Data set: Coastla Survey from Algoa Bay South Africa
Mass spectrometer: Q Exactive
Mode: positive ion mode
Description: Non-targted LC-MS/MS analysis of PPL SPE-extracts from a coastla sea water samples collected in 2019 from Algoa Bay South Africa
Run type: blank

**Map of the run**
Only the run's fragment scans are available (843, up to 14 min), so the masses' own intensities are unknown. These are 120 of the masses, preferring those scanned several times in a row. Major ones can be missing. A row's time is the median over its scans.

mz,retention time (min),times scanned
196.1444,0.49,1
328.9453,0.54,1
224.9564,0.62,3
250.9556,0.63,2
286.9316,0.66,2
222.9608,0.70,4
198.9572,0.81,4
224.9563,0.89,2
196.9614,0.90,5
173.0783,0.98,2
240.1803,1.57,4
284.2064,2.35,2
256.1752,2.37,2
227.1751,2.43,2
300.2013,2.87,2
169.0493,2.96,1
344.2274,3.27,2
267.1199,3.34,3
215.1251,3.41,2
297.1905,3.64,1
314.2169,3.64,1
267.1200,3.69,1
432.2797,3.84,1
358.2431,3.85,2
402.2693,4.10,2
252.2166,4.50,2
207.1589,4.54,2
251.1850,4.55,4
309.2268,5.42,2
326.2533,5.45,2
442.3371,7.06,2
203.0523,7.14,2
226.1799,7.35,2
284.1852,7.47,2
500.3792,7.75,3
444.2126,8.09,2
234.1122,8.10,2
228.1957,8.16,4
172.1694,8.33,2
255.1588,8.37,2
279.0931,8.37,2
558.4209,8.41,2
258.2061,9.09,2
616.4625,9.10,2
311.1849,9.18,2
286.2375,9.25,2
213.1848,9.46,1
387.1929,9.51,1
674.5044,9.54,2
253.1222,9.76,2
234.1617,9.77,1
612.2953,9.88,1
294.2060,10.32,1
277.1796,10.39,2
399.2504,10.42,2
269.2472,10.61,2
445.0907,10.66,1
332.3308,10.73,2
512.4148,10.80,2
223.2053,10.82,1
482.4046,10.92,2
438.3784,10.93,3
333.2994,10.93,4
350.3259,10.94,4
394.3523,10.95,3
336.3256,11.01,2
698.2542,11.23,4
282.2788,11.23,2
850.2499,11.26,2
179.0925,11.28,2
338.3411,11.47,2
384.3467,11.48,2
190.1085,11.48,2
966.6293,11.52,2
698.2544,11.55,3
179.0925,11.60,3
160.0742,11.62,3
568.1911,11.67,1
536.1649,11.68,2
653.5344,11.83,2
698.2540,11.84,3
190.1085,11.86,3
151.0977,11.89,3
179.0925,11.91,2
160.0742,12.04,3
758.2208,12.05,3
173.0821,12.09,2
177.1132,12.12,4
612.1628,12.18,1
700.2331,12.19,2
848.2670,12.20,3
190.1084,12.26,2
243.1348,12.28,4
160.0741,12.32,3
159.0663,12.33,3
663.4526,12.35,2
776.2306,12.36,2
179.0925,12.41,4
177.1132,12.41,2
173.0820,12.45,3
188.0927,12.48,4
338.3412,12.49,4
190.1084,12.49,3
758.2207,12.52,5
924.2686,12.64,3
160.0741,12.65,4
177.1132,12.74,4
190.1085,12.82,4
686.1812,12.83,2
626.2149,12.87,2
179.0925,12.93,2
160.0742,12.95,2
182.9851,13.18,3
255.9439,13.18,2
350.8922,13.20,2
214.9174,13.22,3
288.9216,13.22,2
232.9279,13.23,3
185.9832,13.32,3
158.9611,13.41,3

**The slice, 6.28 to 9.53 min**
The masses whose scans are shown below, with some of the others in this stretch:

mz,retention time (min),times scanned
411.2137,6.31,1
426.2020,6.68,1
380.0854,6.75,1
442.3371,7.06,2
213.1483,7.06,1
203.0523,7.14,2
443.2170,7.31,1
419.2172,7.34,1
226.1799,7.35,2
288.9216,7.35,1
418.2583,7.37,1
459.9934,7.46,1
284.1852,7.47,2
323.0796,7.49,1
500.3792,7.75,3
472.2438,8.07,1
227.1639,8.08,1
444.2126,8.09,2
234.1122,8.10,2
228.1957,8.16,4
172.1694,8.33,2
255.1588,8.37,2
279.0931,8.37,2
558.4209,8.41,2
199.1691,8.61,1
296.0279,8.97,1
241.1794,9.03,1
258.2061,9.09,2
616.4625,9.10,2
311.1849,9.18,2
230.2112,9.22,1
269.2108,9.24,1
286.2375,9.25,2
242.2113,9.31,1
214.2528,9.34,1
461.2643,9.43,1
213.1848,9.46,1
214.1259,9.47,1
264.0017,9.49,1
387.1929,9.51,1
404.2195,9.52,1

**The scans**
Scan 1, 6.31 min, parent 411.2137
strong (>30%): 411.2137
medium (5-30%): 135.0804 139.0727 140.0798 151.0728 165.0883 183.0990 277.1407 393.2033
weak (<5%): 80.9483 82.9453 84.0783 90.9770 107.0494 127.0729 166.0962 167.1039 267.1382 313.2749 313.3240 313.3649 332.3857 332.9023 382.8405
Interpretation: Likely formula C21H26N6O3 ([M+H]+, ion C21H27N6O3+). Likely class: Benzene and substituted derivatives.
Chance of each structure for C21H26N6O3 [M+H]+: CC(C)(c1ccc(O)cc1)c1ccc(OCC(O)CNc2nc(N)nc(N)n2)cc1 (in silico) 0.21; not listed 0.79
Peak assignments: 411.2137 = C21H27N6O3+ precursor; 393.2033 = C21H25N6O2+ loss of H2O; 277.1407 = C12H17N6O2+ loss of C9H10O; 183.0990 = C6H11N6O+; 167.1039 = C6H11N6+; 165.0883 = C6H9N6+; 135.0804 = C9H11O+; 107.0494 = C7H7O+

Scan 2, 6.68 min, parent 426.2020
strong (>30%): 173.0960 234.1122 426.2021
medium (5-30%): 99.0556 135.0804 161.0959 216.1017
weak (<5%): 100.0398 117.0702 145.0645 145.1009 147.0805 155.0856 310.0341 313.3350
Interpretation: The ion is C23H28N3O5+.
Peak assignments: 426.2021 = C23H28N3O5+ precursor; 234.1122 = C13H16NO3+ loss of C10H12N2O2; 216.1017 = C13H14NO2+; 173.0960 = C12H13O+; 161.0959 = C11H13O+; 147.0805 = C10H11O+; 145.1009 = C11H13+; 145.0645 = C10H9O+; 135.0804 = C9H11O+; 100.0398 = C4H6NO2+; 99.0556 = C4H7N2O+

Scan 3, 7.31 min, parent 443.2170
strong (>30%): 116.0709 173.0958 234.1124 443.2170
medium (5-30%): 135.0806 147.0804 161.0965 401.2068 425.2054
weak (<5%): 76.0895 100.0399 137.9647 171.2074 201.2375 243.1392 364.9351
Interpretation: The ion is C24H31N2O6+. Likely class: Benzene and substituted derivatives.
Peak assignments: 443.2170 = C24H31N2O6+ precursor; 234.1124 = C13H16NO3+; 173.0958 = C12H13O+; 161.0965 = C11H13O+; 147.0804 = C10H11O+; 135.0806 = C9H11O+; 116.0709 = C5H10NO2+

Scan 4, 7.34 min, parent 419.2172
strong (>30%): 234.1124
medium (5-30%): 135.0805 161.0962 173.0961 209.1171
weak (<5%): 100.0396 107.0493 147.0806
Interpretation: Likely formula C22H27NO6 ([M+NH4]+, ion C22H31N2O6+). Likely class: Benzene and substituted derivatives.
Chance of each structure for C22H27NO6 [M+NH4]+: CC(C)(c1ccc(OCC(O)CO)cc1)c1ccc(OCC2CNC(=O)O2)cc1 (in silico) 0.19; not listed 0.81
Peak assignments: 234.1124 = C13H16NO3+ loss of C9H15NO3; 209.1171 = C12H17O3+; 173.0961 = C12H13O+; 161.0962 = C11H13O+; 135.0805 = C9H11O+

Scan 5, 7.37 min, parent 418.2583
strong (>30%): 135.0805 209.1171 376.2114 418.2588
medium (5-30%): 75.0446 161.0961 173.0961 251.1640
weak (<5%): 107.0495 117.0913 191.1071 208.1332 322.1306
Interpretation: The ion is C24H36NO5+. Likely class: Benzene and substituted derivatives.
Peak assignments: 418.2588 = C24H36NO5+ precursor; 251.1640 = C15H23O3+ loss of C9H13NO2; 209.1171 = C12H17O3+; 208.1332 = C12H18NO2+; 173.0961 = C12H13O+; 161.0961 = C11H13O+; 135.0805 = C9H11O+; 117.0913 = C6H13O2+; 107.0495 = C7H7O+; 75.0446 = C3H7O2+

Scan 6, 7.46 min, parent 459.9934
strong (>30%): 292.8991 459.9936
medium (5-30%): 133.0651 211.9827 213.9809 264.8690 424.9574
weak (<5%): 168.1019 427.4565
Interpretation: Likely inorganic or metal-containing ion.

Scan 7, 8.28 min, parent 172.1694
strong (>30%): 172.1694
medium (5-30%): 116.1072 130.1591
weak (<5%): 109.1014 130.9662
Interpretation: Likely formula C10H21NO ([M+H]+, ion C10H22NO+). Likely class: Carboxylic acids and derivatives.
Chance of each structure for C10H21NO [M+H]+: N,N-Dibutylacetamide, CCCCN(CCCC)C(C)=O 0.17; not listed 0.83
Peak assignments: 172.1694 = C10H22NO+ precursor; 130.1591 = C8H20N+ loss of C2H2O; 116.1072 = C6H14NO+ loss of C4H8

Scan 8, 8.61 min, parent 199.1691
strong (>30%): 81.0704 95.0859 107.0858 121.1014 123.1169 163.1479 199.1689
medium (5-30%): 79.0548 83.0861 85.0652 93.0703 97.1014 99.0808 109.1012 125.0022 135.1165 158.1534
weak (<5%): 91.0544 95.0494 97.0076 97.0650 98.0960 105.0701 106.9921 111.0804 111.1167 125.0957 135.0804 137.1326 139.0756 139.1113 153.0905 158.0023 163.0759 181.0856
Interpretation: The ion is C12H23O2+.
Peak assignments: 199.1689 = C12H23O2+ precursor; 163.1479 = C12H19+ loss of 2 H2O; 137.1326 = C10H17+ loss of C2H6O2; 135.1165 = C10H15+; 125.0957 = C8H13O+ loss of C4H10O; 123.1169 = C9H15+ loss of C3H8O2; 121.1014 = C9H13+; 111.0804 = C7H11O+ loss of C5H12O; 109.1012 = C8H13+ loss of C4H10O2; 107.0858 = C8H11+; 99.0808 = C6H11O+ loss of C6H12O; 97.1014 = C7H13+ loss of C5H10O2; 95.0859 = C7H11+ loss of C5H12O2; 95.0494 = C6H7O+; 93.0703 = C7H9+; 85.0652 = C5H9O+ loss of C7H14O; 83.0861 = C6H11+ loss of C6H12O2; 81.0704 = C6H9+ loss of C6H14O2; 79.0548 = C6H7+

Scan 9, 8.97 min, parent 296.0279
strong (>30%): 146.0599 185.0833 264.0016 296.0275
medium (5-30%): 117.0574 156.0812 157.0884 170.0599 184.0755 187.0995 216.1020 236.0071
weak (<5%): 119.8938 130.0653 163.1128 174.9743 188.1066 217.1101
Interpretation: Likely formula C13H14BrNO2 ([M+H]+, ion C13H15BrNO2+).
Peak assignments: 296.0275 = C13H15BrNO2+ precursor; 236.0071 = C11H11BrN+ loss of C2H4O2; 216.1020 = C13H14NO2+ loss of HBr; 185.0833 = C12H11NO+•; 184.0755 = C12H10NO+; 170.0599 = C11H8NO+; 157.0884 = C11H11N+•; 156.0812 = C11H10N+ loss of C2H5BrO2; 146.0599 = C9H8NO+ loss of C4H7BrO

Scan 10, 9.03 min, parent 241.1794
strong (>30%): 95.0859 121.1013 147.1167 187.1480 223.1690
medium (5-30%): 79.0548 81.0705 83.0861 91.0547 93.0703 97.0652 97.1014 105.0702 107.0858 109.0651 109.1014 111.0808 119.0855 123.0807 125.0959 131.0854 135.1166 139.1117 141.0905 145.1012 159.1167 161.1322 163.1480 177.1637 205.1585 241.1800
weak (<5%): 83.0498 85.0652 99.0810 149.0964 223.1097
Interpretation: Tentatively the lipid FA 14:2;O (C14H24O3, [M+H]+).
Peak assignments: 241.1800 = C14H25O3+ precursor; 223.1690 = C14H23O2+ loss of H2O; 205.1585 = C14H21O+ loss of 2 H2O; 187.1480 = C14H19+ loss of 3 H2O; 177.1637 = C13H21+ loss of CH2O2 + H2O; 163.1480 = C12H19+ loss of C2H6O3; 161.1322 = C12H17+; 159.1167 = C12H15+; 147.1167 = C11H15+; 145.1012 = C11H13+; 141.0905 = C8H13O2+ loss of C6H12O; 139.1117 = C9H15O+ loss of C5H10O2; 135.1166 = C10H15+ loss of C4H10O3; 131.0854 = C10H11+; 125.0959 = C8H13O+ loss of C6H12O2; 123.0807 = C8H11O+ loss of C6H14O2; 121.1013 = C9H13+ loss of C5H12O3; 119.0855 = C9H11+; 111.0808 = C7H11O+ loss of C7H14O2; 109.1014 = C8H13+ loss of C6H12O3; 109.0651 = C7H9O+ loss of C7H16O2; 107.0858 = C8H11+ loss of C6H14O3; 105.0702 = C8H9+; 99.0810 = C6H11O+ loss of C8H14O2; 97.1014 = C7H13+ loss of C7H12O3; 97.0652 = C6H9O+ loss of C8H16O2; 95.0859 = C7H11+ loss of C7H14O3; 93.0703 = C7H9+ loss of C7H16O3; 91.0547 = C7H7+; 85.0652 = C5H9O+ loss of C9H16O2; 83.0861 = C6H11+ loss of C8H14O3; 83.0498 = C5H7O+ loss of C9H18O2; 81.0705 = C6H9+ loss of C8H16O3; 79.0548 = C6H7+ loss of C8H18O3

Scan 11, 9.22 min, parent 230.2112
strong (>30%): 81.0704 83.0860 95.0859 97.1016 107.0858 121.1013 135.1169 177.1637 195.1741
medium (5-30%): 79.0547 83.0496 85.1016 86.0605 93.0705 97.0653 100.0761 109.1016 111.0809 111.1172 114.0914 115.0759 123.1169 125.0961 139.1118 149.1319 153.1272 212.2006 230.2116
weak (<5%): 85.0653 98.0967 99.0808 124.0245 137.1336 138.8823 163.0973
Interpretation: The ion is C13H28NO2+. Likely class: Fatty Acyls.
Peak assignments: 230.2116 = C13H28NO2+ precursor; 212.2006 = C13H26NO+ loss of H2O; 195.1741 = C13H23O+ loss of H2O + NH3; 177.1637 = C13H21+ loss of 2 H2O + NH3; 153.1272 = C10H17O+; 137.1336 = C10H17+; 135.1169 = C10H15+; 125.0961 = C8H13O+; 123.1169 = C9H15+; 121.1013 = C9H13+; 115.0759 = C6H11O2+ loss of C7H17N; 114.0914 = C6H12NO+ loss of C7H16O; 111.1172 = C8H15+ loss of C5H13NO2; 111.0809 = C7H11O+; 109.1016 = C8H13+; 107.0858 = C8H11+; 100.0761 = C5H10NO+ loss of C8H18O; 99.0808 = C6H11O+ loss of C7H17NO; 97.1016 = C7H13+ loss of C6H15NO2; 97.0653 = C6H9O+; 95.0859 = C7H11+; 93.0705 = C7H9+; 86.0605 = C4H8NO+ loss of C9H20O; 85.1016 = C6H13+ loss of C7H15NO2; 85.0653 = C5H9O+ loss of C8H19NO; 83.0860 = C6H11+ loss of C7H17NO2; 83.0496 = C5H7O+; 81.0704 = C6H9+; 79.0547 = C6H7+

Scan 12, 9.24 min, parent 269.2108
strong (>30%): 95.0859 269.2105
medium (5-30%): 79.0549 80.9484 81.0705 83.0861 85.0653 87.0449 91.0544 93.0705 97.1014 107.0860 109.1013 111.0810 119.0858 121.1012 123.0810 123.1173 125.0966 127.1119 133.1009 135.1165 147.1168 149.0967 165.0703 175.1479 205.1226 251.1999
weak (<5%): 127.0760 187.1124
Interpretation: The ion is C16H29O3+. Another ion of the same compound would help confirm this.
Peak assignments: 269.2105 = C16H29O3+ precursor; 175.1479 = C13H19+; 147.1168 = C11H15+; 135.1165 = C10H15+ loss of C6H14O3; 133.1009 = C10H13+; 127.1119 = C8H15O+ loss of C8H14O2; 127.0760 = C7H11O2+ loss of C9H18O; 125.0966 = C8H13O+ loss of C8H16O2; 123.1173 = C9H15+ loss of C7H14O3; 123.0810 = C8H11O+ loss of C8H18O2; 121.1012 = C9H13+ loss of C7H16O3; 119.0858 = C9H11+; 111.0810 = C7H11O+ loss of C9H18O2; 109.1013 = C8H13+ loss of C8H16O3; 107.0860 = C8H11+ loss of C8H18O3; 97.1014 = C7H13+ loss of C9H16O3; 95.0859 = C7H11+ loss of C9H18O3; 93.0705 = C7H9+ loss of C9H20O3; 91.0544 = C7H7+; 87.0449 = C4H7O2+ loss of C12H22O; 85.0653 = C5H9O+ loss of C11H20O2; 83.0861 = C6H11+ loss of C10H18O3; 81.0705 = C6H9+ loss of C10H20O3; 79.0549 = C6H7+ loss of C10H22O3

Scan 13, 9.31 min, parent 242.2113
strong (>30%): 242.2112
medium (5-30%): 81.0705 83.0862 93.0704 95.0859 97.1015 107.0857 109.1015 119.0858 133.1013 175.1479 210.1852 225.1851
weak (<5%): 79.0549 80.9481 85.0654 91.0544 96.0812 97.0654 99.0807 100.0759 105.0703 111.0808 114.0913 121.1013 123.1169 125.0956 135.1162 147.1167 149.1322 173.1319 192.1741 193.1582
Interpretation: The ion is C14H28NO2+.
Peak assignments: 242.2112 = C14H28NO2+ precursor; 225.1851 = C14H25O2+ loss of NH3; 210.1852 = C13H24NO+ loss of CH4O; 175.1479 = C13H19+; 149.1322 = C11H17+; 147.1167 = C11H15+; 133.1013 = C10H13+; 125.0956 = C8H13O+ loss of C6H15NO; 123.1169 = C9H15+ loss of C5H13NO2; 121.1013 = C9H13+; 119.0858 = C9H11+; 114.0913 = C6H12NO+ loss of C8H16O; 111.0808 = C7H11O+ loss of C7H17NO; 109.1015 = C8H13+ loss of C6H15NO2; 107.0857 = C8H11+; 105.0703 = C8H9+; 100.0759 = C5H10NO+ loss of C9H18O; 99.0807 = C6H11O+ loss of C8H17NO; 97.1015 = C7H13+ loss of C7H15NO2; 97.0654 = C6H9O+ loss of C8H19NO; 96.0812 = C6H10N+ loss of C8H18O2; 95.0859 = C7H11+ loss of C7H17NO2; 93.0704 = C7H9+; 91.0544 = C7H7+; 85.0654 = C5H9O+ loss of C9H19NO; 83.0862 = C6H11+ loss of C8H17NO2; 81.0705 = C6H9+ loss of C8H19NO2; 79.0549 = C6H7+

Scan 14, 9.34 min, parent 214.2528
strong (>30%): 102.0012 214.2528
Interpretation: The ion is C14H32N+.

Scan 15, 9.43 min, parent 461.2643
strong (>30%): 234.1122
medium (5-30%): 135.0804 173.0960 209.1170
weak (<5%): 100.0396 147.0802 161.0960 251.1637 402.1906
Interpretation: Likely formula C25H33NO6 ([M+NH4]+, ion C25H37N2O6+). Likely class: Benzene and substituted derivatives.
Chance of each structure for C25H33NO6 [M+NH4]+: CC(C)OCC(O)COc1ccc(C(C)(C)c2ccc(OCC3CNC(=O)O3)cc2)cc1 (in silico) 0.20; not listed 0.80
Peak assignments: 234.1122 = C13H16NO3+; 209.1170 = C12H17O3+; 173.0960 = C12H13O+; 161.0960 = C11H13O+; 135.0804 = C9H11O+

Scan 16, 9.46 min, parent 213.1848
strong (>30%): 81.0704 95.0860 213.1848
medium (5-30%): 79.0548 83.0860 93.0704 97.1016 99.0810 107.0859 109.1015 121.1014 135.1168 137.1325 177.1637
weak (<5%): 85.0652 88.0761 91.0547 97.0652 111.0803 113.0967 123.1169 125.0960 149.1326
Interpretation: Likely formula C13H24O2 ([M+H]+, ion C13H25O2+).
Peak assignments: 213.1848 = C13H25O2+ precursor; 177.1637 = C13H21+ loss of 2 H2O; 137.1325 = C10H17+ loss of C3H8O2; 135.1168 = C10H15+; 113.0967 = C7H13O+ loss of C6H12O; 109.1015 = C8H13+ loss of C5H12O2; 107.0859 = C8H11+; 99.0810 = C6H11O+ loss of C7H14O; 97.1016 = C7H13+ loss of C6H12O2; 95.0860 = C7H11+ loss of C6H14O2; 93.0704 = C7H9+; 83.0860 = C6H11+ loss of C7H14O2; 81.0704 = C6H9+ loss of C7H16O2; 79.0548 = C6H7+

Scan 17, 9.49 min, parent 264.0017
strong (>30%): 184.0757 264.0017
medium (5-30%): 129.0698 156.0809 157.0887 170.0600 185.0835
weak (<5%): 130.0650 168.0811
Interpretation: Unknown.

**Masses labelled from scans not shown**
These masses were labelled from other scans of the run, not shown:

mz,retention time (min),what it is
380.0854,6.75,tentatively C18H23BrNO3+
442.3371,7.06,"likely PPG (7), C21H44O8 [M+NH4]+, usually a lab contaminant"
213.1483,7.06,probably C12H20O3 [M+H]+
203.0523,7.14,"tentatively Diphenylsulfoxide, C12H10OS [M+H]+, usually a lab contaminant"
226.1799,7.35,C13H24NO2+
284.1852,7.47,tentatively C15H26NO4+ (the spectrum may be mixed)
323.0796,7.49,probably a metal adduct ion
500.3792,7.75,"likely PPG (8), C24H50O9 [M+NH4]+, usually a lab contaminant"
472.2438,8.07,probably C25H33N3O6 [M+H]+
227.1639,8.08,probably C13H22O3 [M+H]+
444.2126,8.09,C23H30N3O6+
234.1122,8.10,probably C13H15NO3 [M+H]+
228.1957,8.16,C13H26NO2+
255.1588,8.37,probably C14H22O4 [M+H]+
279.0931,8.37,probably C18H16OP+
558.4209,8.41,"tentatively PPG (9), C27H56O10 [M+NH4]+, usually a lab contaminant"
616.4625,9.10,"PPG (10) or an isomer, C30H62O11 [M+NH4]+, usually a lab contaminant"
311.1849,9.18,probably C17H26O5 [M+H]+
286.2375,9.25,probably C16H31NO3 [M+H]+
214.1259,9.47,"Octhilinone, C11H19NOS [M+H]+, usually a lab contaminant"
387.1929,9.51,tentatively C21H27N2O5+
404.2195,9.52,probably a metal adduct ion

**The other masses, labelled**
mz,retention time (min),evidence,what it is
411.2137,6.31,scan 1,probably C21H26N6O3 [M+H]+
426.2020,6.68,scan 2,C23H28N3O5+
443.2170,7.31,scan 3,C24H31N2O6+
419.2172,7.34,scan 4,probably C22H27NO6 [M+NH4]+
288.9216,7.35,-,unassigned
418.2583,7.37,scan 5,C24H36NO5+
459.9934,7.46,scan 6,probably an inorganic or metal-containing ion
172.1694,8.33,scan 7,probably C10H21NO [M+H]+
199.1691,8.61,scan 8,C12H23O2+
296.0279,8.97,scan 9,probably C13H14BrNO2 [M+H]+
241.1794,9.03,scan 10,"tentatively FA 14:2;O, C14H24O3 [M+H]+"
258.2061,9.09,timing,probably [M+NH4]+ of the molecule that gives 241.1794 (tentatively FA 14:2;O)
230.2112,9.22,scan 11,C13H28NO2+
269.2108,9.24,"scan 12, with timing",probably [M+H-NH3]+ of the molecule that gives 286.2375 (C16H31NO3)
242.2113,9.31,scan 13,C14H28NO2+
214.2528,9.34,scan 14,probably C14H32N+
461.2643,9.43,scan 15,probably C25H33NO6 [M+NH4]+
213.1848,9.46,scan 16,probably C13H24O2 [M+H]+
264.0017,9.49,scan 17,unassigned

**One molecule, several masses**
- At 9.03 min, 2 masses probably come from one molecule, tentatively FA 14:2;O (C14H24O3): 241.1794 [M+H]+ and 258.2061 [M+NH4]+.
- At 9.25 min, 2 masses probably come from one molecule, C16H31NO3: 286.2375 [M+H]+ and 269.2108 [M+H-NH3]+.